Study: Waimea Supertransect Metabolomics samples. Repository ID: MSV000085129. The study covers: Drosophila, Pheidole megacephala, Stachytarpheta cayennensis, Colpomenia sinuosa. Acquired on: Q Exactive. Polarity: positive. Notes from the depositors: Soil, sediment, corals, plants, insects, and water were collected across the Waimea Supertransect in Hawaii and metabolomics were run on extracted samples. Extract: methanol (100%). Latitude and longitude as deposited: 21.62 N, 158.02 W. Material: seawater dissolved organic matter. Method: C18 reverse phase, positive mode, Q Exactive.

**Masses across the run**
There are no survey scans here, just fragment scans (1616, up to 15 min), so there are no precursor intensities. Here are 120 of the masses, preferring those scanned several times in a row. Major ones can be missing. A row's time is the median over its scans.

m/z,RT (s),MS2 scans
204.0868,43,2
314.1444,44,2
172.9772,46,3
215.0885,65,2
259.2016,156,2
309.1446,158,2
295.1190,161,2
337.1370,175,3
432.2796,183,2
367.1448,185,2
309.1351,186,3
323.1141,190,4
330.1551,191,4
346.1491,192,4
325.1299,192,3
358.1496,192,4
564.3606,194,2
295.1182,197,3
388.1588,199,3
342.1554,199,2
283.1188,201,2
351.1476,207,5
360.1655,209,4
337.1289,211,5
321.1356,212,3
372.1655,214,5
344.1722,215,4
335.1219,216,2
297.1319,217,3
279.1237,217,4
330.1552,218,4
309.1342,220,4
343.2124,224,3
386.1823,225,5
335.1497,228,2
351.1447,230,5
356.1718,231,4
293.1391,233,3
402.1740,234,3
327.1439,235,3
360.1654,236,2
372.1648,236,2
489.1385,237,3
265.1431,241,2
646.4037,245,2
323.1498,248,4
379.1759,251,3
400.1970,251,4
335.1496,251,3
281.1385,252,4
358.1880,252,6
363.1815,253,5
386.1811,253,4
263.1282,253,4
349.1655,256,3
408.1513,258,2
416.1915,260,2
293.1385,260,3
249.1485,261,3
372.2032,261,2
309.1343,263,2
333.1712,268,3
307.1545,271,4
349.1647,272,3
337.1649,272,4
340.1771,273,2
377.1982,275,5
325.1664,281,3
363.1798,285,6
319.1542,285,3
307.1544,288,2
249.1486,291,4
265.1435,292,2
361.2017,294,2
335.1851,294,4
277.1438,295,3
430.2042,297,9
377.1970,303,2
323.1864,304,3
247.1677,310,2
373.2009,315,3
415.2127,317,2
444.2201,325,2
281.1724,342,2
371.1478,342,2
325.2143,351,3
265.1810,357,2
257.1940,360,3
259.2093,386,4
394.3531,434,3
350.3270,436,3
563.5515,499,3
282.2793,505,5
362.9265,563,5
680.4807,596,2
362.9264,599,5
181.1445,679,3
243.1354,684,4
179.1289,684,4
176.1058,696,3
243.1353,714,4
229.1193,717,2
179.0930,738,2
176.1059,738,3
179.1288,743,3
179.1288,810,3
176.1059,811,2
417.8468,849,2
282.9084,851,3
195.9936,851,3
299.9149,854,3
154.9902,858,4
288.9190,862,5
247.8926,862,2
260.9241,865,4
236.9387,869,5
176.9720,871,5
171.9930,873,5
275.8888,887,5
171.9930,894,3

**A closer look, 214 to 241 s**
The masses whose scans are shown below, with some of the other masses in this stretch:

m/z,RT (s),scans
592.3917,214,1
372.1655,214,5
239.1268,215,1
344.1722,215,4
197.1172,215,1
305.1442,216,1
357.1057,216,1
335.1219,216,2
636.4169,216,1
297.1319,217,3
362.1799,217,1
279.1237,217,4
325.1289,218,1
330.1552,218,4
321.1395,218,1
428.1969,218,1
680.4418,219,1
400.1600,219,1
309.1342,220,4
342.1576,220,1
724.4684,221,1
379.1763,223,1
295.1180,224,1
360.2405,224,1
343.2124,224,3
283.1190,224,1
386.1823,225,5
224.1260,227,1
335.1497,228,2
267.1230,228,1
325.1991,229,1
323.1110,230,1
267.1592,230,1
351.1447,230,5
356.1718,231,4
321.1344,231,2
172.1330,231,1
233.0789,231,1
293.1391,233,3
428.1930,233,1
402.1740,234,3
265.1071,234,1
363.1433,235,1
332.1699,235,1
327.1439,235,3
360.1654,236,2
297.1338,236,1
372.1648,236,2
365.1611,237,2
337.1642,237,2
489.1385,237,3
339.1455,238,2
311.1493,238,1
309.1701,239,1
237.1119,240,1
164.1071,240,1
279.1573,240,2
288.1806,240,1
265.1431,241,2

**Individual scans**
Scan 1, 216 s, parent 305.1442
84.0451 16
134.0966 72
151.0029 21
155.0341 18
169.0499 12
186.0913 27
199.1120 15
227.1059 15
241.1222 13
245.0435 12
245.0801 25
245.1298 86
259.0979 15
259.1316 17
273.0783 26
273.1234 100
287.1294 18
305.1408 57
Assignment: Fragments with one fitting formula: 134.0966 C9H12N+, 84.0451 C4H6NO+.

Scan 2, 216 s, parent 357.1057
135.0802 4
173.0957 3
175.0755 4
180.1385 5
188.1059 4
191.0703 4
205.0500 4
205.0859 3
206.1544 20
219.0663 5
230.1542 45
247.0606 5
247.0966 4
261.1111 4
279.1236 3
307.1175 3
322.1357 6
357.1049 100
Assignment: Unassigned.

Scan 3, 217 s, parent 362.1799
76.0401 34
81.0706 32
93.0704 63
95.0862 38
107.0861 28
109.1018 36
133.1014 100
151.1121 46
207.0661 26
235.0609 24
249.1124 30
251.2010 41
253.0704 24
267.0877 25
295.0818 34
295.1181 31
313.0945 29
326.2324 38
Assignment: Fragments with one fitting formula: 133.1014 C10H13+, 109.1018 C8H13+, 107.0861 C8H11+, 95.0862 C7H11+, 93.0704 C7H9+, 81.0706 C6H9+, 76.0401 C2H6NO2+. Tentative formulas, best first: C16H28NO8+ 0.14.

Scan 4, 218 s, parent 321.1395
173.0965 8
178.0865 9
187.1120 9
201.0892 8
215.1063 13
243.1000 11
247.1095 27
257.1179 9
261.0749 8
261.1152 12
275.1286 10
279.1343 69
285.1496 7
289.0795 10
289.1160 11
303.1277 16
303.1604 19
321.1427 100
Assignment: No annotation.

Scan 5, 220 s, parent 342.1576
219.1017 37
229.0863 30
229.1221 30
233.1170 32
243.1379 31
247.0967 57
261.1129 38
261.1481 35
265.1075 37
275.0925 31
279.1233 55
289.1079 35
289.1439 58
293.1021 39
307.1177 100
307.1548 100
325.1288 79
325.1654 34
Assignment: Unknown.

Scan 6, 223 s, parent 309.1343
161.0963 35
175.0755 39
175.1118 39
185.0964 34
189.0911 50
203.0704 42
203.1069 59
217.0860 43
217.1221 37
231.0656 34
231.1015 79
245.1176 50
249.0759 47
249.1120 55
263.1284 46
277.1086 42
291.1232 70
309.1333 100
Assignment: Ion C16H21O6+, likely [M+H]+ of C16H20O6; structure open. Estimated probability 0.83.
Fragment ions: m/z 161.0963 C11H13O+ | m/z 175.0755 C11H11O2+ | m/z 175.1118 C12H15O+ | m/z 185.0964 C13H13O+ | m/z 189.0911 C12H13O2+ | m/z 203.0704 C12H11O3+ | m/z 203.1069 C13H15O2+ | m/z 217.0860 C13H13O3+ loss of C3H8O3 | m/z 231.0656 C13H11O4+ | m/z 231.1015 C14H15O3+ loss of C2H6O3 | m/z 245.1176 C15H17O3+ loss of CH2O2 + H2O | m/z 249.0759 C13H13O5+ loss of C3H8O | m/z 263.1284 C15H19O4+ loss of CH2O2 | m/z 277.1086 C15H17O5+ loss of CH4O | m/z 291.1232 C16H19O5+ loss of H2O | m/z 309.1333 precursor

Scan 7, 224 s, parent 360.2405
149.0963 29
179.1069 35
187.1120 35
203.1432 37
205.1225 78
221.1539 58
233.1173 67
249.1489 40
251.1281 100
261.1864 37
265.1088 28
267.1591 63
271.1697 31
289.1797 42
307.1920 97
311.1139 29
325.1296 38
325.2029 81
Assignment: Ion C18H34NO6+, likely [M+NH4]+ of C18H30O6; structure open. Estimated probability 0.99.
Fragment ions: m/z 149.0963 C10H13O+ | m/z 179.1069 C11H15O2+ | m/z 187.1120 C13H15O+ | m/z 249.1489 C15H21O3+ | m/z 261.1864 C17H25O2+ | m/z 267.1591 C15H23O4+ | m/z 271.1697 C18H23O2+ | m/z 289.1797 C18H25O3+ | m/z 307.1920 C18H27O4+ loss of 2 H2O + NH3 | m/z 325.2029 C18H29O5+ loss of H2O + NH3

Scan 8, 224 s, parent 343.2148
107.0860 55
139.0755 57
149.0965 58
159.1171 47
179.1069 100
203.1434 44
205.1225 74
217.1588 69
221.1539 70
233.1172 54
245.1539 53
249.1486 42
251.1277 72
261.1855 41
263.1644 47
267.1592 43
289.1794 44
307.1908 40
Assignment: Fragments with one fitting formula: 159.1171 C12H15+, 107.0860 C8H11+.

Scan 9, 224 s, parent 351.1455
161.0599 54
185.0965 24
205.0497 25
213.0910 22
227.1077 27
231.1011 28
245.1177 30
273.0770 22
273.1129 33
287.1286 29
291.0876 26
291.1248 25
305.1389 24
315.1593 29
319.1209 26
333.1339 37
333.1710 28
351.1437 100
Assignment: Reads as calcium adduct ion (CaC15H28O5Na+). Estimated probability 0.51.

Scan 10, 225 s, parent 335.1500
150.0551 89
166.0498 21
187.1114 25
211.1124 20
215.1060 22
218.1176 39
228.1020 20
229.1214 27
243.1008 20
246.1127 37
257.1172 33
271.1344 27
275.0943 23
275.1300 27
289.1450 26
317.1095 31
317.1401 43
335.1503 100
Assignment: Reads as calcium adduct ion (CaC13H26N3O3Na+). Estimated probability 0.64.

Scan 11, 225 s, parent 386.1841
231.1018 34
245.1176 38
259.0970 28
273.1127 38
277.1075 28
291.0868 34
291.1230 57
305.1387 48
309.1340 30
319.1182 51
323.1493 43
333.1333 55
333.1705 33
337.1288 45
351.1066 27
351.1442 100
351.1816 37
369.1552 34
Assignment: Unknown.

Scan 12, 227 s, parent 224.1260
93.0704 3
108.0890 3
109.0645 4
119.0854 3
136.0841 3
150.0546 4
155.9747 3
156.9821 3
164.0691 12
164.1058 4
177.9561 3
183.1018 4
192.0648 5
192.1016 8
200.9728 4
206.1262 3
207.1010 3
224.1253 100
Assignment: Ion formula C10H19NNaO3+; adduct and structure open. Another ion of the same compound would help confirm this.

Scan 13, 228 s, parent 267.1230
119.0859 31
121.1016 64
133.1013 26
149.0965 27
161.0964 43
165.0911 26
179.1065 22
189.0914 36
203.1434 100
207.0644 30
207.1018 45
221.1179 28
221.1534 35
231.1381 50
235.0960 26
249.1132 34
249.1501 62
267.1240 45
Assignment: Ion formula probably C14H19O5+. Estimated probability 0.79.
Fragment ions: m/z 119.0859 C9H11+ | m/z 121.1016 C9H13+ | m/z 133.1013 C10H13+ | m/z 149.0965 C10H13O+ | m/z 161.0964 C11H13O+ | m/z 165.0911 C10H13O2+ | m/z 179.1065 C11H15O2+ loss of C3H4O3 | m/z 189.0914 C12H13O2+ loss of C2H6O3 | m/z 207.1018 C12H15O3+ loss of C2H4O2 | m/z 221.1179 C13H17O3+ loss of CH2O2 | m/z 249.1132 C14H17O4+ loss of H2O | m/z 267.1240 precursor

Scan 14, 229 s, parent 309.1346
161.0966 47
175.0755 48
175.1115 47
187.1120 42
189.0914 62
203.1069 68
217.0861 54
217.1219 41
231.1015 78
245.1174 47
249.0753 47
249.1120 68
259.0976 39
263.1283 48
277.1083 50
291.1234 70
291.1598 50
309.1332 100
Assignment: Ion C16H21O6+, likely [M+H]+ of C16H20O6; structure open. Estimated probability 0.77.
Fragment ions: m/z 161.0966 C11H13O+ | m/z 175.0755 C11H11O2+ | m/z 187.1120 C13H15O+ | m/z 189.0914 C12H13O2+ | m/z 203.1069 C13H15O2+ | m/z 217.0861 C13H13O3+ loss of C3H8O3 | m/z 231.1015 C14H15O3+ loss of C2H6O3 | m/z 245.1174 C15H17O3+ loss of CH2O2 + H2O | m/z 249.1120 C14H17O4+ loss of C2H4O2 | m/z 259.0976 C15H15O4+ | m/z 263.1283 C15H19O4+ loss of CH2O2 | m/z 277.1083 C15H17O5+ loss of CH4O | m/z 291.1234 C16H19O5+ loss of H2O | m/z 309.1332 precursor

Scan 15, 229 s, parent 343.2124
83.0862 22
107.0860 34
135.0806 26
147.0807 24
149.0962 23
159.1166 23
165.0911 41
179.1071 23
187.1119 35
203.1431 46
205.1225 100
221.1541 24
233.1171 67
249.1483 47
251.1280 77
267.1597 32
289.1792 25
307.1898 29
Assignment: Ion formula probably C18H31O6+. Estimated probability 0.81.
Fragment ions: m/z 83.0862 C6H11+ | m/z 107.0860 C8H11+ | m/z 135.0806 C9H11O+ | m/z 147.0807 C10H11O+ | m/z 149.0962 C10H13O+ | m/z 159.1166 C12H15+ | m/z 165.0911 C10H13O2+ | m/z 179.1071 C11H15O2+ | m/z 187.1119 C13H15O+ | m/z 221.1541 C14H21O2+ | m/z 267.1597 C15H23O4+ loss of C3H8O2

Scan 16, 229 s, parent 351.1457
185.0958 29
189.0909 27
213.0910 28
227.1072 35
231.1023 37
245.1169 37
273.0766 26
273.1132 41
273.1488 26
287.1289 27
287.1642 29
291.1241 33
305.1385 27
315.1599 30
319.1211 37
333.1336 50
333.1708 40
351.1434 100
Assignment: Ion C18H23O7+, likely [M+H]+ of C18H22O7; structure open. Estimated probability 0.78.
Fragment ions: m/z 189.0909 C12H13O2+ | m/z 213.0910 C14H13O2+ | m/z 227.1072 C15H15O2+ | m/z 231.1023 C14H15O3+ | m/z 273.0766 C15H13O5+ | m/z 273.1132 C16H17O4+ loss of C2H6O3 | m/z 273.1488 C17H21O3+ loss of CH2O4 | m/z 287.1289 C17H19O4+ loss of CH2O2 + H2O | m/z 291.1241 C16H19O5+ loss of C2H4O2 | m/z 305.1385 C17H21O5+ loss of CH2O2 | m/z 333.1336 C18H21O6+ loss of H2O | m/z 351.1434 precursor

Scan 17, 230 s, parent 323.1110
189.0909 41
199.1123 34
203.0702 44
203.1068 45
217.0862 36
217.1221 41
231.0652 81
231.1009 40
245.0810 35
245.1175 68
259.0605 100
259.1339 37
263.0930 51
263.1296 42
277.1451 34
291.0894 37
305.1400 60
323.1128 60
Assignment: Ion formula probably C14H20NaO7+. Another ion of the same compound would help confirm this. Estimated probability 0.85.
Fragment ions: m/z 189.0909 C12H13O2+ | m/z 203.0702 C12H11O3+ | m/z 203.1068 C13H15O2+ | m/z 217.0862 C13H13O3+ | m/z 231.0652 C13H11O4+ | m/z 231.1009 C12H16NaO3+ loss of C2H4O4 | m/z 245.0810 C14H13O4+ | m/z 263.0930 C14H15O5+ | m/z 323.1128 precursor

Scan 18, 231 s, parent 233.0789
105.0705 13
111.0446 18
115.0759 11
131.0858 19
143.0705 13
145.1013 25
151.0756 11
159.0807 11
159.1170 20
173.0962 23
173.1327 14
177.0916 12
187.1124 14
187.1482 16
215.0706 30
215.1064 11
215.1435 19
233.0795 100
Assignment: Ion C11H14NaO4+, likely [M+Na]+ of C11H14O4; structure open. Estimated probability 0.85.
Fragment ions: m/z 105.0705 C8H9+ | m/z 111.0446 C6H7O2+ | m/z 115.0759 C6H11O2+ | m/z 131.0858 C10H11+ | m/z 143.0705 C7H11O3+ loss of C4H3NaO | m/z 151.0756 C9H11O2+ loss of C2H3NaO2 | m/z 159.0807 C11H11O+ | m/z 233.0795 precursor

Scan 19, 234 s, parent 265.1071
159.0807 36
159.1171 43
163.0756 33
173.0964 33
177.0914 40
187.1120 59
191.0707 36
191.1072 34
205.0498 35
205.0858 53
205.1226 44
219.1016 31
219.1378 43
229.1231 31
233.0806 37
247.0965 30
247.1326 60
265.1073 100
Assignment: Reads as calcium adduct ion (CaC11H22O3Na+). Estimated probability 0.56.

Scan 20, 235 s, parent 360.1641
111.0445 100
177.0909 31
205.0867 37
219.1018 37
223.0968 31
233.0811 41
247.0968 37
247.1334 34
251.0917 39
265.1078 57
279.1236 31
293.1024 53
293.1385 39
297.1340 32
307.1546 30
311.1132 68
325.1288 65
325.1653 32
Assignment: Ion C16H26NO8+, likely [M+NH4]+ of C16H22O8; structure open. Estimated probability 0.98.
Fragment ions: m/z 111.0445 C6H7O2+ | m/z 177.0909 C11H13O2+ | m/z 219.1018 C13H15O3+ | m/z 223.0968 C12H15O4+ | m/z 233.0811 C13H13O4+ | m/z 247.0968 C14H15O4+ | m/z 247.1334 C15H19O3+ | m/z 251.0917 C13H15O5+ | m/z 265.1078 C14H17O5+ | m/z 279.1236 C15H19O5+ | m/z 293.1024 C15H17O6+ | m/z 297.1340 C15H21O6+ loss of CH5NO2 | m/z 311.1132 C15H19O7+ | m/z 325.1288 C16H21O7+ loss of H2O + NH3

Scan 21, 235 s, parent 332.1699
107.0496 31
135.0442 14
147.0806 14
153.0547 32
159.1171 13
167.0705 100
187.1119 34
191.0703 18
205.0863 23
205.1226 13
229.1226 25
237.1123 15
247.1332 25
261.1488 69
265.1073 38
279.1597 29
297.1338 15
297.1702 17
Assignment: Ion formula probably C15H26NO7+. Estimated probability 0.65.
Fragment ions: m/z 107.0496 C7H7O+ | m/z 135.0442 C8H7O2+ | m/z 147.0806 C10H11O+ | m/z 153.0547 C8H9O3+ | m/z 159.1171 C12H15+ | m/z 167.0705 C9H11O3+ | m/z 187.1119 C13H15O+ | m/z 205.0863 C12H13O3+ | m/z 205.1226 C13H17O2+ | m/z 237.1123 C13H17O4+ | m/z 265.1073 C14H17O5+ | m/z 297.1338 C15H21O6+ loss of H2O + NH3

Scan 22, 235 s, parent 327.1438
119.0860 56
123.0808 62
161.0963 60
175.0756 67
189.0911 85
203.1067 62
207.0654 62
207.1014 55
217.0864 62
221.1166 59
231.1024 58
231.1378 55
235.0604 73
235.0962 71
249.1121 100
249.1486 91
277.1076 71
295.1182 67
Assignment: Ion C16H23O7+, likely [M+H]+ of C16H22O7; structure open. Estimated probability 0.92.
Fragment ions: m/z 119.0860 C9H11+ | m/z 123.0808 C8H11O+ | m/z 161.0963 C11H13O+ | m/z 175.0756 C11H11O2+ | m/z 189.0911 C12H13O2+ | m/z 203.1067 C13H15O2+ | m/z 207.0654 C11H11O4+ | m/z 217.0864 C13H13O3+ | m/z 231.1024 C14H15O3+ | m/z 249.1121 C14H17O4+ loss of C2H6O3 | m/z 249.1486 C15H21O3+ loss of CH2O4 | m/z 277.1076 C15H17O5+ | m/z 295.1182 C15H19O6+ loss of CH4O

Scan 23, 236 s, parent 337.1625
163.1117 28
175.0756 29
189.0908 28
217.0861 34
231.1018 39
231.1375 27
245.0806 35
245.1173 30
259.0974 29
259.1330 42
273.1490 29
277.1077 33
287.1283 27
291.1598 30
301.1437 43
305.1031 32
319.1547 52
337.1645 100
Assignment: Ion C18H25O6+, likely [M+H]+ of C18H24O6; structure open. Estimated probability 0.92.
Fragment ions: m/z 163.1117 C11H15O+ | m/z 175.0756 C11H11O2+ | m/z 217.0861 C13H13O3+ | m/z 231.1018 C14H15O3+ | m/z 245.1173 C15H17O3+ loss of C3H8O3 | m/z 259.0974 C15H15O4+ | m/z 259.1330 C16H19O3+ loss of C2H6O3 | m/z 273.1490 C17H21O3+ loss of CH2O2 + H2O | m/z 277.1077 C15H17O5+ loss of C3H8O | m/z 287.1283 C17H19O4+ | m/z 291.1598 C17H23O4+ loss of CH2O2 | m/z 301.1437 C18H21O4+ loss of 2 H2O | m/z 319.1547 C18H23O5+ loss of H2O | m/z 337.1645 precursor

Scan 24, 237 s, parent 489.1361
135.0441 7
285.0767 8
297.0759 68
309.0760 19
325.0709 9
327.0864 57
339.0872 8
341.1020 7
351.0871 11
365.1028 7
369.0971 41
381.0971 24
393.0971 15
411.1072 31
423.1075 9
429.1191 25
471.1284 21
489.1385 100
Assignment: Ion C24H25O11+, likely [M+H]+ of C24H24O11; structure open. Estimated probability 0.98. Class: Flavonoids.
Fragment ions: m/z 135.0441 C8H7O2+ | m/z 285.0767 C16H13O5+ | m/z 297.0759 C17H13O5+ | m/z 309.0760 C18H13O5+ | m/z 325.0709 C18H13O6+ | m/z 327.0864 C18H15O6+ | m/z 339.0872 C19H15O6+ | m/z 341.1020 C19H17O6+ | m/z 351.0871 C20H15O6+ | m/z 365.1028 C21H17O6+ | m/z 369.0971 C20H17O7+ | m/z 381.0971 C21H17O7+ | m/z 393.0971 C22H17O7+ | m/z 411.1072 C22H19O8+ loss of C2H6O3 | m/z 423.1075 C23H19O8+ | m/z 429.1191 C22H21O9+ loss of C2H4O2 | m/z 471.1284 C24H23O10+ loss of H2O | m/z 489.1385 precursor
Possible structures for C24H24O11 [M+H]+ (probability): 0.15 COc1ccc(-c2cc(=O)c3c(O)cc(O)c(C4OC(CO)C(O)C(O)C4OC(C)=O)c3o2)cc1 (in silico) | 0.85 not listed

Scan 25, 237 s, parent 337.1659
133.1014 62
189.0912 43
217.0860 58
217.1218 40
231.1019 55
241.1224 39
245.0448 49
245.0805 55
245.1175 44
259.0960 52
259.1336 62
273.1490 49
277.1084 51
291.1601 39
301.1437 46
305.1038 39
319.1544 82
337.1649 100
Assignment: Ion C18H25O6+, likely [M+H]+ of C18H24O6; structure open. Estimated probability 0.91.
Fragment ions: m/z 133.1014 C10H13+ | m/z 189.0912 C12H13O2+ | m/z 217.0860 C13H13O3+ | m/z 231.1019 C14H15O3+ | m/z 241.1224 C16H17O2+ | m/z 245.1175 C15H17O3+ loss of C3H8O3 | m/z 259.1336 C16H19O3+ loss of C2H6O3 | m/z 273.1490 C17H21O3+ loss of CH2O2 + H2O | m/z 277.1084 C15H17O5+ loss of C3H8O | m/z 291.1601 C17H23O4+ loss of CH2O2 | m/z 301.1437 C18H21O4+ loss of 2 H2O | m/z 319.1544 C18H23O5+ loss of H2O | m/z 337.1649 precursor

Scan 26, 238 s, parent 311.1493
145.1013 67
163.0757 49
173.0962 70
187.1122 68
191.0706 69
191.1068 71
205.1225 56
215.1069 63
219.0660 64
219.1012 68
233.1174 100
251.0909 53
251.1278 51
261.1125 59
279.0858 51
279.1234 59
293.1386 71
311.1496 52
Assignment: Ion formula C16H23O6+; adduct and structure open. Estimated probability 1.00.
Fragment ions: m/z 145.1013 C11H13+ | m/z 163.0757 C10H11O2+ | m/z 173.0962 C12H13O+ | m/z 187.1122 C13H15O+ | m/z 191.0706 C11H11O3+ | m/z 191.1068 C12H15O2+ | m/z 205.1225 C13H17O2+ | m/z 215.1069 C14H15O2+ | m/z 233.1174 C14H17O3+ loss of C2H6O3 | m/z 251.1278 C14H19O4+ loss of C2H4O2 | m/z 261.1125 C15H17O4+ | m/z 279.1234 C15H19O5+ loss of CH4O | m/z 293.1386 C16H21O5+ loss of H2O | m/z 311.1496 precursor

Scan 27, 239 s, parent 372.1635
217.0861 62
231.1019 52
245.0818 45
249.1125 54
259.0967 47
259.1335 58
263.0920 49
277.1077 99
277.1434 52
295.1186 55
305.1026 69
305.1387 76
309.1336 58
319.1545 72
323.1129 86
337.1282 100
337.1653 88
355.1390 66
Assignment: Ion C17H26NO8+, likely [M+NH4]+ of C17H22O8; structure open. Estimated probability 0.95.
Fragment ions: m/z 231.1019 C14H15O3+ | m/z 245.0818 C14H13O4+ | m/z 249.1125 C14H17O4+ | m/z 259.0967 C15H15O4+ | m/z 259.1335 C16H19O3+ | m/z 263.0920 C14H15O5+ | m/z 277.1077 C15H17O5+ | m/z 277.1434 C16H21O4+ loss of CH5NO4 | m/z 295.1186 C15H19O6+ loss of C2H7NO2 | m/z 305.1026 C16H17O6+ | m/z 309.1336 C16H21O6+ loss of CH5NO2 | m/z 323.1129 C16H19O7+ | m/z 337.1282 C17H21O7+ loss of H2O + NH3 | m/z 355.1390 C17H23O8+ loss of NH3

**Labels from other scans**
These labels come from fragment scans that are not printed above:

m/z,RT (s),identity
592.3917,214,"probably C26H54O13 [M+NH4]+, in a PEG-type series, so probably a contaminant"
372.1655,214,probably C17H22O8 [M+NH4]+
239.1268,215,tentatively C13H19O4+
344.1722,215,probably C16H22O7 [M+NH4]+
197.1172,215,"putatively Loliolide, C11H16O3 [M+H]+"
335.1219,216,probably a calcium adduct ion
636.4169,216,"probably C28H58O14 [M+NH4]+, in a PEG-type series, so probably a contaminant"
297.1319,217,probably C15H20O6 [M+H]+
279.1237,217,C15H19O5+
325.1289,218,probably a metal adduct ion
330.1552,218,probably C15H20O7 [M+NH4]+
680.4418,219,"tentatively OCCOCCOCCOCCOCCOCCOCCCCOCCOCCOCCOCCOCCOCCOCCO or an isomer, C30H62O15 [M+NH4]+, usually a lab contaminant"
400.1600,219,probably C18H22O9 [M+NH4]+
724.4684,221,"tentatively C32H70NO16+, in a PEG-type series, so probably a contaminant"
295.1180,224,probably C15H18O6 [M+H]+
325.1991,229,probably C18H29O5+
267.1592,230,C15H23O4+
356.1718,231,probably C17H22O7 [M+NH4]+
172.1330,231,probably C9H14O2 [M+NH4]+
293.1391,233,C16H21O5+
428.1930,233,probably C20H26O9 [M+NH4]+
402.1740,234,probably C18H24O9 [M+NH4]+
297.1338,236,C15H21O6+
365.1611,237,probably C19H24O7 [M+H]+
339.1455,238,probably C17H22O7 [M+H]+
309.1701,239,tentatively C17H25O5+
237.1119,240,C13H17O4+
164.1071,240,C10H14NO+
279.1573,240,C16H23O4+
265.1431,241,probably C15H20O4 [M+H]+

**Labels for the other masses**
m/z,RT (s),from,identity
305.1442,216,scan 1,unlabelled
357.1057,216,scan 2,unlabelled
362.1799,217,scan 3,unlabelled
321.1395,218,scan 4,unlabelled
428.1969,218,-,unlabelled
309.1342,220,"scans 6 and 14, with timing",probably [M+H-H2O]+ of the molecule that gives 344.1722 (C16H22O7)
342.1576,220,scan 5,unlabelled
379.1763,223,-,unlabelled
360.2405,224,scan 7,probably C18H30O6 [M+NH4]+
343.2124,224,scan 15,tentatively C18H31O6+
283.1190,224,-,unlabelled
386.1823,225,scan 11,unlabelled
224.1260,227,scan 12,probably C10H19NNaO3+
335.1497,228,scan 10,probably a calcium adduct ion
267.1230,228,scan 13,tentatively C14H19O5+
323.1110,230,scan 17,tentatively C14H20NaO7+
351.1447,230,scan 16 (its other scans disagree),probably C18H22O7 [M+H]+
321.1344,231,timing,probably [M+H-H2O]+ of the molecule that gives 356.1718 (C17H22O7)
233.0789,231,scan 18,probably C11H14O4 [M+Na]+
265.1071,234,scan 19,probably a calcium adduct ion
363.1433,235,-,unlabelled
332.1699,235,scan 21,tentatively C15H26NO7+
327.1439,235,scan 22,probably C16H22O7 [M+H]+
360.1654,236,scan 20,probably C16H22O8 [M+NH4]+
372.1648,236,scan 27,probably C17H22O8 [M+NH4]+
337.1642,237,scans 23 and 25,probably C18H24O6 [M+H]+
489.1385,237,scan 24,probably C24H24O11 [M+H]+
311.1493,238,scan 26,C16H23O6+
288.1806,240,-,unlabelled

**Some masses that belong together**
- At 215 s, 2 masses probably come from one molecule, C16H22O7: 344.1722 [M+NH4]+ and 309.1342 [M+H-H2O]+.
- At 231 s, 2 masses probably come from one molecule, C17H22O7: 356.1718 [M+NH4]+ and 321.1344 [M+H-H2O]+.